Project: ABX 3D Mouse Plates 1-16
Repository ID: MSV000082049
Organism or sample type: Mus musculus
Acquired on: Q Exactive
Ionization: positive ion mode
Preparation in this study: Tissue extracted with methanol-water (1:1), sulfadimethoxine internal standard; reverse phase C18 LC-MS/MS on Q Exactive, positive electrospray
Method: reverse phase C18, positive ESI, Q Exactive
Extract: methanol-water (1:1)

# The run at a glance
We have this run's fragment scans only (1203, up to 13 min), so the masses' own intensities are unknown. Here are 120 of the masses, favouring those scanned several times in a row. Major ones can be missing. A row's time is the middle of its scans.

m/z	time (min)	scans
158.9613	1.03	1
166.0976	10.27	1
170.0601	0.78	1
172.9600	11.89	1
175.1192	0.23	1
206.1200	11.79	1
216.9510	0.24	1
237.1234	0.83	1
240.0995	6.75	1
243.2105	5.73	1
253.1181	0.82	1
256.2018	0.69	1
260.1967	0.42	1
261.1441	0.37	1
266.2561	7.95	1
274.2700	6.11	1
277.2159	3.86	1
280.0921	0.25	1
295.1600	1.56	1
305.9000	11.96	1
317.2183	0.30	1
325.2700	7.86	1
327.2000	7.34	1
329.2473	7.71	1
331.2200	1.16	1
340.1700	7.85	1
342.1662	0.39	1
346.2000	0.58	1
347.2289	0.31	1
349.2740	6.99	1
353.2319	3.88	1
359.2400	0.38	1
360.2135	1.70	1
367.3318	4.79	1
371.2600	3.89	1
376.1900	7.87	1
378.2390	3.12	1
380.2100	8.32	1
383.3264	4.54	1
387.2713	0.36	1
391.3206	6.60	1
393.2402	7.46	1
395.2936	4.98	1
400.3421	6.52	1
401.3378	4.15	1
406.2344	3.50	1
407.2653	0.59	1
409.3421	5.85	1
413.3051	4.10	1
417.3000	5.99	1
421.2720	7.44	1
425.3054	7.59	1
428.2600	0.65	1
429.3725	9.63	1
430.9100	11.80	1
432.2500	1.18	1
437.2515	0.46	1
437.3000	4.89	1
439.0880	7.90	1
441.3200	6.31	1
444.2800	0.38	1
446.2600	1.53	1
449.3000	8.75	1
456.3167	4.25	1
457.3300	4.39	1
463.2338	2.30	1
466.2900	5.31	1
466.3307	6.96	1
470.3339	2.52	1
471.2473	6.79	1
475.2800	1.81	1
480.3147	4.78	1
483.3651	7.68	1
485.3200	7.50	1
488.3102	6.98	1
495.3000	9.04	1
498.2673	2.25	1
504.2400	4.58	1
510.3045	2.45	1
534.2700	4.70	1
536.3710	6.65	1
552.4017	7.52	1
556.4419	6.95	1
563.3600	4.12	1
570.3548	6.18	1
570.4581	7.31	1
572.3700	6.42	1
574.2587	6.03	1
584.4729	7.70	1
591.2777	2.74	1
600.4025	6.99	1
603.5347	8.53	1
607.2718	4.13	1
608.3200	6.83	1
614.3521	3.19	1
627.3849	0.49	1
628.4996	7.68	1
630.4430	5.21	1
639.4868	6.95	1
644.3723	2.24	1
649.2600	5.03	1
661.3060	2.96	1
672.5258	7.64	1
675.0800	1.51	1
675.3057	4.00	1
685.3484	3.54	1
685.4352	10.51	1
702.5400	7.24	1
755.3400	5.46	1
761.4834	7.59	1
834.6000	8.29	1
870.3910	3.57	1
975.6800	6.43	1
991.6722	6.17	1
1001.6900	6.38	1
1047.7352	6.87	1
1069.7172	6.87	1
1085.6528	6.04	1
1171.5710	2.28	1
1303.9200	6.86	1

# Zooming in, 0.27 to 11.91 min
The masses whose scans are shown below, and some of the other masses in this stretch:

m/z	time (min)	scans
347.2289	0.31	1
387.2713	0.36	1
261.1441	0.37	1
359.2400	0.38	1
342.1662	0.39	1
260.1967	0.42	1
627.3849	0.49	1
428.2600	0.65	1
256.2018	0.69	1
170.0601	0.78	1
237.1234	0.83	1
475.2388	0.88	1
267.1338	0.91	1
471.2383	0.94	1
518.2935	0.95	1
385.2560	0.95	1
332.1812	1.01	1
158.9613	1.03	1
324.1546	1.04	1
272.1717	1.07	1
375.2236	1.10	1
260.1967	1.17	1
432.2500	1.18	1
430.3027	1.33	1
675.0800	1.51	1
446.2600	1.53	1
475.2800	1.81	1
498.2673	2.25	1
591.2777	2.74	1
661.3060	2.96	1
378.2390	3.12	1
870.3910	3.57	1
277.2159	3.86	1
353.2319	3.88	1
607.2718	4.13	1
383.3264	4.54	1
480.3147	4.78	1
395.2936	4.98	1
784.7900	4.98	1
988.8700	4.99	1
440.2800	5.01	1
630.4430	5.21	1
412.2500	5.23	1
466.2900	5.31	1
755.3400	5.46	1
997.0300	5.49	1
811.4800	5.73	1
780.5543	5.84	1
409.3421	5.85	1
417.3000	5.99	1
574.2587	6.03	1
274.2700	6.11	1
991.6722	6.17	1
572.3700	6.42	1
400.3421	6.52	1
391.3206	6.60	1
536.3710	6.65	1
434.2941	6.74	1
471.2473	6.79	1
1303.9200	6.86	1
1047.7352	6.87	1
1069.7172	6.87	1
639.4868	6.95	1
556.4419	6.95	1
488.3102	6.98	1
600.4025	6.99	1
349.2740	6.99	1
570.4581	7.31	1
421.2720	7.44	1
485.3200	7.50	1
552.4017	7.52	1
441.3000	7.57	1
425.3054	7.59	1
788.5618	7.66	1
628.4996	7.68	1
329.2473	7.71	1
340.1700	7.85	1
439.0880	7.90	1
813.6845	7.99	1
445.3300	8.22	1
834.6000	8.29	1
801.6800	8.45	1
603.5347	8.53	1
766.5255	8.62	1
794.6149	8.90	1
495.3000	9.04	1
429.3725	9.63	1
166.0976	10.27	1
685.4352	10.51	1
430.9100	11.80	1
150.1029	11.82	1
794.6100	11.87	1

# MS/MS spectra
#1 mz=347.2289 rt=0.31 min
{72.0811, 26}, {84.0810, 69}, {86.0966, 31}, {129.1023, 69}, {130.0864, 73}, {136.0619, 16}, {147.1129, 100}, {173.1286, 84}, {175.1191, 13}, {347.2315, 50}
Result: Level 3: related to the [M+H]+ ion of isoleucyl-lysine, CCC(C)C(N)C(=O)NC(CCCCN)C(=O)O, with +C3H5NO2 (+87.0320 Da). Formula C15H30N4O5, [M+H]+. The formula is firmer than the structure.
Peaks:
- m/z 72.0811 C4H10N+
- m/z 84.0810 C5H10N+
- m/z 86.0966 C5H12N+
- m/z 129.1023 C6H13N2O+
- m/z 130.0864 C6H12NO2+
- m/z 147.1129 C6H15N2O2+
- m/z 173.1286 C8H17N2O2+ loss of C7H14N2O3
- m/z 175.1191 C6H15N4O2+ loss of C9H16O3
- m/z 347.2315 C15H31N4O5+ (precursor)

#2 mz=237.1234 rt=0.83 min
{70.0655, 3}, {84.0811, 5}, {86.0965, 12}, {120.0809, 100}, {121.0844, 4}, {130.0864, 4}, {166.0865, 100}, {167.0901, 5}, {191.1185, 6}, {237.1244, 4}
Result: C12H17N2O3+; most likely C12H16N2O3 as [M+H]+. No structure assigned. Class: Carboxylic acids and derivatives.
Peaks:
- m/z 84.0811 C5H10N+ loss of C7H7NO3
- m/z 86.0965 C5H12N+ loss of C7H5NO3
- m/z 120.0809 C8H10N+ loss of C4H7NO3
- m/z 166.0865 C9H12NO2+ loss of C3H5NO
- m/z 191.1185 C11H15N2O+ loss of CH2O2
- m/z 237.1244 C12H17N2O3+ (precursor)
Ranked candidates for C12H16N2O3 [M+H]+:
- 0.26 Ala-phe, CC(N)C(=O)NC(Cc1ccccc1)C(=O)O
- 0.05 beta-Ala-Phe, NCCC(=O)NC(Cc1ccccc1)C(=O)O
- 0.03 2-[[2-(methylamino)acetyl]amino]-3-phenylpropanoic acid, CNCC(=O)NC(Cc1ccccc1)C(=O)O (in silico)
- 0.66 none of these

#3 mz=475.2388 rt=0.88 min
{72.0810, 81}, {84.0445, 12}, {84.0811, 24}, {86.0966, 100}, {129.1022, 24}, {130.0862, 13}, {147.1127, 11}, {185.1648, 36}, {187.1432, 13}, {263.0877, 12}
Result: C20H35N4O9+; most likely C20H34N4O9 as [M+H]+. No structure assigned. Class: Polypeptides.
Peaks:
- m/z 72.0810 C4H10N+
- m/z 84.0445 C4H6NO+
- m/z 84.0811 C5H10N+
- m/z 86.0966 C5H12N+
- m/z 129.1022 C6H13N2O+
- m/z 130.0862 C6H12NO2+
- m/z 147.1127 C6H15N2O2+
- m/z 185.1648 C10H21N2O+
- m/z 263.0877 C9H15N2O7+

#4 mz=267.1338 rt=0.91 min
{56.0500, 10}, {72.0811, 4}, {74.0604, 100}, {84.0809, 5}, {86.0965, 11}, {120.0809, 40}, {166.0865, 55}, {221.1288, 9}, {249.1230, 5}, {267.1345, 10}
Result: Level 2: H-Thr-Phe-OH | C13H18N2O4 | [M+H]+ | CC(O)C(N)C(=O)NC(Cc1ccccc1)C(=O)O No standard was run, so an isomer is possible.
Peaks:
- m/z 56.0500 C3H6N+
- m/z 72.0811 C4H10N+ loss of C9H9NO4
- m/z 74.0604 C3H8NO+ loss of C10H11NO3
- m/z 84.0809 C5H10N+ loss of C8H9NO4
- m/z 86.0965 C5H12N+ loss of C8H7NO4
- m/z 120.0809 C8H10N+ phenylalanine immonium
- m/z 166.0865 C9H12NO2+ (*NC(Cc1ccccc1)C(=O)O)
- m/z 221.1288 C12H17N2O2+ loss of CH2O2
- m/z 249.1230 C13H17N2O3+ loss of H2O
- m/z 267.1345 C13H19N2O4+ (precursor)

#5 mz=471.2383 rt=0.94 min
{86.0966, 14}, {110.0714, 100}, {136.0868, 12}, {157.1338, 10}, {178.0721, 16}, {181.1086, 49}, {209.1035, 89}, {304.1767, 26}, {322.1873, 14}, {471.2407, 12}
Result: C20H35N6O5S+; most likely C20H34N6O5S as [M+H]+. No structure assigned. Class: Polypeptides.
Peaks:
- m/z 86.0966 C5H12N+
- m/z 110.0714 C5H8N3+
- m/z 136.0868 C7H10N3+
- m/z 157.1338 C8H17N2O+
- m/z 181.1086 C8H13N4O+
- m/z 209.1035 C9H13N4O2+
- m/z 304.1767 C15H22N5O2+ loss of C5H13NO3S
- m/z 322.1873 C15H24N5O3+ loss of C5H11NO2S
- m/z 471.2407 C20H35N6O5S+ (precursor)
Ranked candidates for C20H34N6O5S [M+H]+:
- 0.10 CSCCC(NC(=O)C(CC(C)C)NC(=O)C(C)NC(=O)C(N)Cc1cnc[nH]1)C(=O)O (in silico)
- 0.05 CCC(C)C(NC(=O)C(C)NC(=O)C(N)Cc1cnc[nH]1)C(=O)NC(CCSC)C(=O)O (in silico)
- 0.85 none of these

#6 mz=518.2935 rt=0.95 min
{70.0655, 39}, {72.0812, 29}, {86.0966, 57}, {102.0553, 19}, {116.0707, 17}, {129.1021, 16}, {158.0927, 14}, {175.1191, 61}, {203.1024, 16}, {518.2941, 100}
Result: C21H40N7O8+; most likely C21H39N7O8 as [M+H]+. No structure assigned. Class: Polypeptides.
Peaks:
- m/z 70.0655 C4H8N+
- m/z 72.0812 C4H10N+
- m/z 86.0966 C5H12N+
- m/z 102.0553 C4H8NO2+
- m/z 116.0707 C5H10NO2+
- m/z 129.1021 C6H13N2O+
- m/z 158.0927 C6H12N3O2+
- m/z 175.1191 C6H15N4O2+
- m/z 203.1024 C8H15N2O4+
- m/z 518.2941 C21H40N7O8+ (precursor)
Ranked candidates for C21H39N7O8 [M+H]+:
- 0.12 CC(C)CC(N)C(=O)NC(C(=O)NC(CCC(=O)O)C(=O)NC(CCCNC(=N)N)C(=O)O)C(C)O (in silico)
- 0.03 CCC(C)C(N)C(=O)NC(C(=O)NC(CCC(=O)O)C(=O)NC(CCCNC(=N)N)C(=O)O)C(C)O (in silico)
- 0.85 none of these

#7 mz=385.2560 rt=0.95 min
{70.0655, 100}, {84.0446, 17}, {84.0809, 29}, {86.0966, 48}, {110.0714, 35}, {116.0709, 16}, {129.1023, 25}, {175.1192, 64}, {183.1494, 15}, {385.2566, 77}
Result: C17H33N6O4+; most likely C17H32N6O4 as [M+H]+. No structure assigned.
Peaks:
- m/z 70.0655 C4H8N+
- m/z 84.0446 C4H6NO+
- m/z 84.0809 C5H10N+
- m/z 86.0966 C5H12N+
- m/z 110.0714 C5H8N3+
- m/z 116.0709 C5H10NO2+
- m/z 129.1023 C6H13N2O+
- m/z 175.1192 C6H15N4O2+
- m/z 183.1494 C10H19N2O+
- m/z 385.2566 C17H33N6O4+ (precursor)

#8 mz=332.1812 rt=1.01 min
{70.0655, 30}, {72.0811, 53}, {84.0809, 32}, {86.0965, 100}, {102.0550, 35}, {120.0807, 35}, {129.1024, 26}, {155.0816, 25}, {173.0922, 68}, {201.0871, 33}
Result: C14H26N3O6+; most likely C14H25N3O6 as [M+H]+. No structure assigned.
Peaks:
- m/z 70.0655 C4H8N+
- m/z 72.0811 C4H10N+
- m/z 84.0809 C5H10N+
- m/z 86.0965 C5H12N+
- m/z 102.0550 C4H8NO2+
- m/z 120.0807 C8H10N+
- m/z 129.1024 C6H13N2O+
- m/z 155.0816 C7H11N2O2+ loss of C7H15NO4
- m/z 173.0922 C7H13N2O3+ loss of C7H13NO3
- m/z 201.0871 C8H13N2O4+ loss of C6H13NO2
Ranked candidates for C14H25N3O6 [M+H]+:
- 0.17 Glu-Ala-Leu, CC(C)CC(NC(=O)C(C)NC(=O)C(N)CCC(=O)O)C(=O)O
- 0.12 Glu-Ala-Ile, CCC(C)C(NC(=O)C(C)NC(=O)C(N)CCC(=O)O)C(=O)O
- 0.71 none of these

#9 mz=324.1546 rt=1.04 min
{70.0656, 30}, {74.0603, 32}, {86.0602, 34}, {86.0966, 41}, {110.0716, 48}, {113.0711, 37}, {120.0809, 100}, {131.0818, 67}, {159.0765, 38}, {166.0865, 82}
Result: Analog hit: Glu-Val-Phe | CC(C)C(NC(=O)C(N)CCC(=O)O)C(=O)NC(Cc1ccccc1)C(=O)O | [M+H]+ | delta -70.0419 | -C4H6O. Formula C15H21N3O5, [M+H]+. Treat the relationship as a lead only.
Peaks:
- m/z 70.0656 C4H8N+
- m/z 74.0603 C3H8NO+
- m/z 86.0602 C4H8NO+
- m/z 86.0966 C5H12N+
- m/z 110.0716 C5H8N3+
- m/z 113.0711 C5H9N2O+
- m/z 120.0809 C8H10N+
- m/z 131.0818 C5H11N2O2+ loss of C10H11NO3
- m/z 159.0765 C6H11N2O3+ loss of C9H11NO2
- m/z 166.0865 C9H12NO2+ loss of C6H10N2O3

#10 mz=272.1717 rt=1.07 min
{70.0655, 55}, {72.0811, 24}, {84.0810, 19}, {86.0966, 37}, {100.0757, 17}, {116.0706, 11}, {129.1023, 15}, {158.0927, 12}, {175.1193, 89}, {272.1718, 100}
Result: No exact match. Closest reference: 2-(2-amino-5-carbamimidamidopentanamido)-3-methylpentanoic acid, CCC(C)C(NC(=O)C(N)CCCN=C(N)N)C(=O)O ([M+H]+ 288.2030), shifted by -16.0313 (-CH4). That gives C11H21N5O3 ([M+H]+). The formula is firmer than the structure.
Peaks:
- m/z 70.0655 C4H8N+
- m/z 72.0811 C4H10N+
- m/z 84.0810 C5H10N+ loss of C6H12N4O3
- m/z 86.0966 C5H12N+ loss of C6H10N4O3
- m/z 116.0706 C5H10NO2+ loss of C6H12N4O
- m/z 129.1023 C6H13N2O+ loss of C5H9N3O2
- m/z 158.0927 C6H12N3O2+ loss of C5H10N2O
- m/z 175.1193 C6H15N4O2+ loss of C5H7NO
- m/z 272.1718 C11H22N5O3+ (precursor)

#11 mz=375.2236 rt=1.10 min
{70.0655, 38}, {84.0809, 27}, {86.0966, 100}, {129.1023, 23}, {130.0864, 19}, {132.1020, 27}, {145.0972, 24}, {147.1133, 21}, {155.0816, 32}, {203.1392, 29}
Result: C16H31N4O6+; most likely C16H30N4O6 as [M+H]+. No structure assigned. Class: Polypeptides.
Peaks:
- m/z 70.0655 C4H8N+
- m/z 84.0809 C5H10N+
- m/z 86.0966 C5H12N+
- m/z 129.1023 C6H13N2O+
- m/z 130.0864 C6H12NO2+
- m/z 132.1020 C6H14NO2+
- m/z 145.0972 C6H13N2O2+
- m/z 147.1133 C6H15N2O2+
- m/z 155.0816 C7H11N2O2+
- m/z 203.1392 C9H19N2O3+ loss of C7H12N2O3

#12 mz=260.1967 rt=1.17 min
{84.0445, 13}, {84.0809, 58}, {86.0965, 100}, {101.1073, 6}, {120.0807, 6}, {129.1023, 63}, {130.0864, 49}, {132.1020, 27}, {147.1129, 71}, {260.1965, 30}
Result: C12H26N3O3+; most likely C12H25N3O3 as [M+H]+. No structure assigned. Class: Carboxylic acids and derivatives.
Peaks:
- m/z 84.0445 C4H6NO+ loss of C8H20N2O2
- m/z 84.0809 C5H10N+ loss of C7H16N2O3
- m/z 86.0965 C5H12N+ loss of C7H14N2O3
- m/z 101.1073 C5H13N2+ loss of C7H13NO3
- m/z 120.0807 C8H10N+
- m/z 129.1023 C6H13N2O+ loss of C6H13NO2
- m/z 130.0864 C6H12NO2+ loss of C6H14N2O
- m/z 132.1020 C6H14NO2+ loss of C6H12N2O
- m/z 147.1129 C6H15N2O2+ loss of C6H11NO
- m/z 260.1965 C12H26N3O3+ (precursor)
Ranked candidates for C12H25N3O3 [M+H]+:
- 0.13 leucyllysine, CC(C)CC(N)C(=O)NC(CCCCN)C(=O)O
- 0.04 isoleucyl-lysine, CCC(C)C(N)C(=O)NC(CCCCN)C(=O)O
- 0.83 none of these

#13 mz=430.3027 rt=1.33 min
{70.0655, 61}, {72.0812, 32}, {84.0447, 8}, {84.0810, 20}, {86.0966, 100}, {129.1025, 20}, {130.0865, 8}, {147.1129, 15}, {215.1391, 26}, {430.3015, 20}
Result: C20H40N5O5+; most likely C20H39N5O5 as [M+H]+. No structure assigned. Class: Polypeptides.
Peaks:
- m/z 70.0655 C4H8N+
- m/z 72.0812 C4H10N+
- m/z 84.0447 C4H6NO+
- m/z 84.0810 C5H10N+
- m/z 86.0966 C5H12N+
- m/z 129.1025 C6H13N2O+
- m/z 130.0865 C6H12NO2+
- m/z 147.1129 C6H15N2O2+
- m/z 215.1391 C10H19N2O3+
- m/z 430.3015 C20H40N5O5+ (precursor)

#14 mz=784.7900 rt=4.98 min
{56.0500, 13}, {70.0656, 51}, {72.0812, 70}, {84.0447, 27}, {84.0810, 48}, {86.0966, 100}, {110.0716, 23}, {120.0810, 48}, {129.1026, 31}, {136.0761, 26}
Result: Low-mass fragments fit 136.0761 C8H10NO+, 129.1026 C6H13N2O+, 120.0810 C8H10N+, 110.0716 C5H8N3+, 86.0966 C5H12N+, 84.0810 C5H10N+, 84.0447 C4H6NO+, 72.0812 C4H10N+, 70.0656 C4H8N+, 56.0500 C3H6N+. No formula scored well. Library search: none.

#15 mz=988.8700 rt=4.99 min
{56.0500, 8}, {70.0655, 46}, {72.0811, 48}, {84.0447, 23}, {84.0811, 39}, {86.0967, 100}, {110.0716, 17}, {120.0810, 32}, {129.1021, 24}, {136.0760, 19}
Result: Low-mass fragments fit 136.0760 C8H10NO+, 129.1021 C6H13N2O+, 120.0810 C8H10N+, 110.0716 C5H8N3+, 86.0967 C5H12N+, 84.0811 C5H10N+, 84.0447 C4H6NO+, 72.0811 C4H10N+, 70.0655 C4H8N+, 56.0500 C3H6N+. No formula scored well. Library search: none.

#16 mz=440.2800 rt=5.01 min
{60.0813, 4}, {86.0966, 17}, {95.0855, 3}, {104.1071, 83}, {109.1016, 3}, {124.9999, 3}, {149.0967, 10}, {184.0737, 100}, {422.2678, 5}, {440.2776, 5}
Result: Formula only (level 4): C27H37NO4, [M+H]+.
Peaks:
- m/z 86.0966 C5H12N+
- m/z 104.1071 C5H14NO+
- m/z 149.0967 C10H13O+
- m/z 422.2678 C27H36NO3+ loss of H2O
- m/z 440.2776 C27H38NO4+ (precursor)

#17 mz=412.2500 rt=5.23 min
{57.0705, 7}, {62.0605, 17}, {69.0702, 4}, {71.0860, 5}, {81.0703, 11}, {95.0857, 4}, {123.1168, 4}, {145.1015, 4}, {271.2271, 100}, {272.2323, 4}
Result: Low-mass fragments fit 81.0703 C6H9+, 62.0605 C2H8NO+, 57.0705 C4H9+. Formula candidates: C22H38NO4S+, score 0.13. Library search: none.

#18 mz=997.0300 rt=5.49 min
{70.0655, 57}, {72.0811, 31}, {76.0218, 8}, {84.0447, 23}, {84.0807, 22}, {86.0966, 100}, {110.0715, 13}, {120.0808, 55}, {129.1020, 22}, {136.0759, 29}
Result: Low-mass fragments fit 136.0759 C8H10NO+, 120.0808 C8H10N+, 110.0715 C5H8N3+, 86.0966 C5H12N+, 84.0807 C5H10N+, 84.0447 C4H6NO+, 72.0811 C4H10N+, 70.0655 C4H8N+. No formula scored well. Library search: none.

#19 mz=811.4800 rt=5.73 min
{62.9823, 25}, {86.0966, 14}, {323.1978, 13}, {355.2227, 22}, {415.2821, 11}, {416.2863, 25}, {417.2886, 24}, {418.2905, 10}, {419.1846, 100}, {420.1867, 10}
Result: Low-mass fragments fit 86.0966 C5H12N+. No formula scored well. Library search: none.

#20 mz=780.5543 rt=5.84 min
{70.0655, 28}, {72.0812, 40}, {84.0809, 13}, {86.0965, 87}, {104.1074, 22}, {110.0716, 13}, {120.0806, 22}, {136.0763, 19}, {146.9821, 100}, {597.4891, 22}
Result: Probably PC 34:2, C42H80NO8P, as [M+Na]+.
Peaks:
- m/z 70.0655 C4H8N+
- m/z 72.0812 C4H10N+
- m/z 84.0809 C5H10N+
- m/z 86.0965 C5H12N+
- m/z 104.1074 C5H14NO+
- m/z 120.0806 C8H10N+
- m/z 136.0763 C8H10NO+
- m/z 146.9821 C2H5NaO4P+
- m/z 597.4891 C39H65O4+

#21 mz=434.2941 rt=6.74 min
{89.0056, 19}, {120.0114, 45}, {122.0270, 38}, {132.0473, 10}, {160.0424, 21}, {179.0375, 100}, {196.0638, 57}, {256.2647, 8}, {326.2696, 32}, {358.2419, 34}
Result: C22H44NO5S+; most likely C22H43NO5S as [M+H]+. No structure assigned. Class: Carboxylic acids and derivatives.
Peaks:
- m/z 89.0056 C3H5OS+
- m/z 120.0114 C3H6NO2S+
- m/z 122.0270 C3H8NO2S+
- m/z 132.0473 C5H10NOS+
- m/z 160.0424 C6H10NO2S+
- m/z 179.0375 C6H11O4S+
- m/z 196.0638 C6H14NO4S+
- m/z 256.2647 C16H34NO+ loss of C6H10O4S
- m/z 326.2696 C19H36NO3+ loss of C3H8O2S
- m/z 358.2419 C19H36NO3S+ loss of C3H8O2
Ranked candidates for C22H43NO5S [M+H]+:
- 0.50 CCCCCCCCCCCCCCCC(=O)NC(CSCC(O)CO)C(=O)O
- 0.09 CCCCCCCCCCCCCCCC(=O)NC(CSC(CO)CO)C(=O)O
- 0.41 none of these

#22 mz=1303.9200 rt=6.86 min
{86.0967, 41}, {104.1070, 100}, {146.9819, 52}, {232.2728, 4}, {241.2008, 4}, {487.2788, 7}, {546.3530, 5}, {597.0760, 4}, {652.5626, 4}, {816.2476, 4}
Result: Low-mass fragments fit 104.1070 C5H14NO+, 86.0967 C5H12N+. No formula scored well. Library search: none.

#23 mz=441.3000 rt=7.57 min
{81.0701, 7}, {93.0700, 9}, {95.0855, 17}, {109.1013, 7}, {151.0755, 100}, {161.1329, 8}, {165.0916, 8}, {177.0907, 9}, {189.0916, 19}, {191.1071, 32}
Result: The ion is C28H41O4+. Class: Prenol lipids.
Peaks:
- m/z 81.0701 C6H9+
- m/z 93.0700 C7H9+
- m/z 95.0855 C7H11+
- m/z 109.1013 C8H13+
- m/z 151.0755 C9H11O2+
- m/z 161.1329 C12H17+
- m/z 165.0916 C10H13O2+
- m/z 177.0907 C11H13O2+
- m/z 189.0916 C12H13O2+
- m/z 191.1071 C12H15O2+

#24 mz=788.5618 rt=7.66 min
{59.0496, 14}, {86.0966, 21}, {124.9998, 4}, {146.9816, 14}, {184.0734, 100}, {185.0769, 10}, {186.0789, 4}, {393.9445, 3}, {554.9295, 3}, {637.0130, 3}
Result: Low-mass fragments fit 86.0966 C5H12N+, 59.0496 C3H7O+. No formula scored well. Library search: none.

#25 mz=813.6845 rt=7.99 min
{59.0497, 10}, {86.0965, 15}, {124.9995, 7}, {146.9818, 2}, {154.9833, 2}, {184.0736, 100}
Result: Lipid SM 42:2;O2 (C47H93N2O6P, [M+H]+); chains and positions are not fixed.
Peaks:
- m/z 59.0497 C3H7O+
- m/z 86.0965 C5H12N+
- m/z 124.9995 C2H6O4P+
- m/z 184.0736 C5H15NO4P+

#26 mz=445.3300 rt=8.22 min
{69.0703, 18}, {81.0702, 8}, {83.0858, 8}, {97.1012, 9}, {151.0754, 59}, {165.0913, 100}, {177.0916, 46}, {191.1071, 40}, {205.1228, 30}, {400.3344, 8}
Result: The ion is C28H45O4+. Class: Prenol lipids.
Peaks:
- m/z 69.0703 C5H9+
- m/z 81.0702 C6H9+
- m/z 83.0858 C6H11+
- m/z 97.1012 C7H13+
- m/z 151.0754 C9H11O2+
- m/z 165.0913 C10H13O2+
- m/z 177.0916 C11H13O2+
- m/z 191.1071 C12H15O2+
- m/z 205.1228 C13H17O2+

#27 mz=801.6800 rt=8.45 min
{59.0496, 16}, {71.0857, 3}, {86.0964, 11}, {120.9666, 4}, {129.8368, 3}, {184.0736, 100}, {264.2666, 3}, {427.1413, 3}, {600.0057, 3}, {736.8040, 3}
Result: Fragments are those of a sphingomyelin. Mass fits SM 41:1;O2, C46H93N2O6P, as [M+H]+. Only the total of carbons and double bonds is known.
Peaks:
- m/z 59.0496 C3H7O+
- m/z 86.0964 C5H12N+
- m/z 184.0736 C5H15NO4P+

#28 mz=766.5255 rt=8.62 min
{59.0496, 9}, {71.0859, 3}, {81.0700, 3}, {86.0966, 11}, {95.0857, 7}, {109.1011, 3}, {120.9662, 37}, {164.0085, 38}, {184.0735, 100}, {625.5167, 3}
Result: Low-mass fragments fit 95.0857 C7H11+, 86.0966 C5H12N+, 59.0496 C3H7O+. No formula scored well. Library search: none.

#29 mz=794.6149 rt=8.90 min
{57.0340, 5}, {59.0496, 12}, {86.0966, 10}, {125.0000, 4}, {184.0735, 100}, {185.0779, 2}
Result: Low-mass fragments fit 86.0966 C5H12N+, 59.0496 C3H7O+. No formula scored well. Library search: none.

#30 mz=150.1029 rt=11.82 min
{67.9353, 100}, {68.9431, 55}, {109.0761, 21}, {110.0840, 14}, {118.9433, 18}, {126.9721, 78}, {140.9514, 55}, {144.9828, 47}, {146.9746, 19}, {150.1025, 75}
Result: The ion is C8H12N3+. A better scan would help confirm this. Some main peaks are unassigned, so the spectrum may be mixed.

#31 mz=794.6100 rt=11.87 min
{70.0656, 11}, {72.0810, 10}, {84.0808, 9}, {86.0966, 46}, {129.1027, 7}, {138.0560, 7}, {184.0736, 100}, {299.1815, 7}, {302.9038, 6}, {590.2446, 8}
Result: Low-mass fragments fit 129.1027 C6H13N2O+, 86.0966 C5H12N+, 84.0808 C5H10N+, 72.0810 C4H10N+, 70.0656 C4H8N+. No formula scored well. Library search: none.

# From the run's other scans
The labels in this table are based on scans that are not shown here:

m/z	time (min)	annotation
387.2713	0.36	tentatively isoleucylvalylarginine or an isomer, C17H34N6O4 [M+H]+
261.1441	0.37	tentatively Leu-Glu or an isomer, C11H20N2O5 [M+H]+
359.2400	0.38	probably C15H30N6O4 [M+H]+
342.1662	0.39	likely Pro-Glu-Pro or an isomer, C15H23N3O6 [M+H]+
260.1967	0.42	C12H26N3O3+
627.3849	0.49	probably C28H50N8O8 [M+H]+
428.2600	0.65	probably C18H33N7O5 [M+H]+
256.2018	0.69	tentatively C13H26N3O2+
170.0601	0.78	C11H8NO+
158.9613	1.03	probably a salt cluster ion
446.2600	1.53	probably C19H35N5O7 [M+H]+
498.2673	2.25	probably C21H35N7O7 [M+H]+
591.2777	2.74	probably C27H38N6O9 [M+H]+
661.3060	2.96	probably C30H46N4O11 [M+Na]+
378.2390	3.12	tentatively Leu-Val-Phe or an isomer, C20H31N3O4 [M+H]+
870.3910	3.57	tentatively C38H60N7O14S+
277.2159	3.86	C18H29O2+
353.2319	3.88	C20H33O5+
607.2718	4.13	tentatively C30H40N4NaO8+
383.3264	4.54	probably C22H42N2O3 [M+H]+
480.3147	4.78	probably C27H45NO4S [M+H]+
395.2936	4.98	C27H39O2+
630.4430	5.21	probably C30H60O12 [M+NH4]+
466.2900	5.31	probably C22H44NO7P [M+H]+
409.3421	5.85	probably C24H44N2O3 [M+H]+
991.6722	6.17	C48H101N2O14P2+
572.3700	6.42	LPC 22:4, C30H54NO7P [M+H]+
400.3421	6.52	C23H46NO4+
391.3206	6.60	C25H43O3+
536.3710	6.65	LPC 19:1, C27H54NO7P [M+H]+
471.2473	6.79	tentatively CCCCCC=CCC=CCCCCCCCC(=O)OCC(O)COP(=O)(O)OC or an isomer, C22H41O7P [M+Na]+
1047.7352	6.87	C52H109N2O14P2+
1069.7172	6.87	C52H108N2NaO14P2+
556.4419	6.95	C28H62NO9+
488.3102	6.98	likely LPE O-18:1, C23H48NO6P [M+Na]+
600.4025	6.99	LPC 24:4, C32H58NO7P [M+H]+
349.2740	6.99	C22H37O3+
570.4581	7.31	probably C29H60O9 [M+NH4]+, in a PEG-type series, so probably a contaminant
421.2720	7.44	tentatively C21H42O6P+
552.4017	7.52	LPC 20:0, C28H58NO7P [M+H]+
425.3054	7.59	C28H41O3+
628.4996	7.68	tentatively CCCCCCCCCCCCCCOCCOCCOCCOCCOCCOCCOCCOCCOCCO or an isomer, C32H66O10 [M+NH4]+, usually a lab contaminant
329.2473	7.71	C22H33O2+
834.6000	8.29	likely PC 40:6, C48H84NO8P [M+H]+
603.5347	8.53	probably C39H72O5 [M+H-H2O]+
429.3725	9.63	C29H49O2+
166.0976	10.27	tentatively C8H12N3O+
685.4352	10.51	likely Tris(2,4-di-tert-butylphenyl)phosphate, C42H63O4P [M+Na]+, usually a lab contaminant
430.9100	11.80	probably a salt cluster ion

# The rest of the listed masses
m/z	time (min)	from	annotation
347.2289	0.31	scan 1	probably C15H30N4O5 [M+H]+
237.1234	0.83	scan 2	probably C12H16N2O3 [M+H]+
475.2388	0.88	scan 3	probably C20H34N4O9 [M+H]+
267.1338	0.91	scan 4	putatively H-Thr-Phe-OH, C13H18N2O4 [M+H]+
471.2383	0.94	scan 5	probably C20H34N6O5S [M+H]+
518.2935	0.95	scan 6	probably C21H39N7O8 [M+H]+
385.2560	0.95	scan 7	probably C17H32N6O4 [M+H]+
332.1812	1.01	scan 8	probably C14H25N3O6 [M+H]+
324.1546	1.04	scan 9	probably C15H21N3O5 [M+H]+
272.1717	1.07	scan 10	probably C11H21N5O3 [M+H]+
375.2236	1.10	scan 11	probably C16H30N4O6 [M+H]+
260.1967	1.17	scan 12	probably C12H25N3O3 [M+H]+
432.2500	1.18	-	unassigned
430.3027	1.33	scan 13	probably C20H39N5O5 [M+H]+
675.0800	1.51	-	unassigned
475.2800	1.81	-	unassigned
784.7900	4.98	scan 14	unassigned
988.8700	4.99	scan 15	unassigned
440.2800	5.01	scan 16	probably C27H37NO4 [M+H]+
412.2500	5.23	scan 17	unassigned
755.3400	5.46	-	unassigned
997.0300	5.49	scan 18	unassigned
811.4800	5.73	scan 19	unassigned
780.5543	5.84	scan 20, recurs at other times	likely PC 34:2, C42H80NO8P [M+Na]+ (perhaps background, or a peak's tail)
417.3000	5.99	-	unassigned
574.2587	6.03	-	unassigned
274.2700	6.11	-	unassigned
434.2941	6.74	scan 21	probably C22H43NO5S [M+H]+
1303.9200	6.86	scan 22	unassigned
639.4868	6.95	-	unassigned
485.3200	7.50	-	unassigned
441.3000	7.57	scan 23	C28H41O4+
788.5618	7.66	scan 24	unassigned
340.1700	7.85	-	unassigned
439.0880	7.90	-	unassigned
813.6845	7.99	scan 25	SM 42:2;O2, C47H93N2O6P [M+H]+
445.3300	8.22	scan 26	C28H45O4+
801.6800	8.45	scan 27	SM 41:1;O2, C46H93N2O6P [M+H]+
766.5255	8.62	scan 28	unassigned
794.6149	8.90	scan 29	unassigned
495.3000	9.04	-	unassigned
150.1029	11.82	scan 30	probably C8H12N3+ (the spectrum may be mixed)
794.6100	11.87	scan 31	unassigned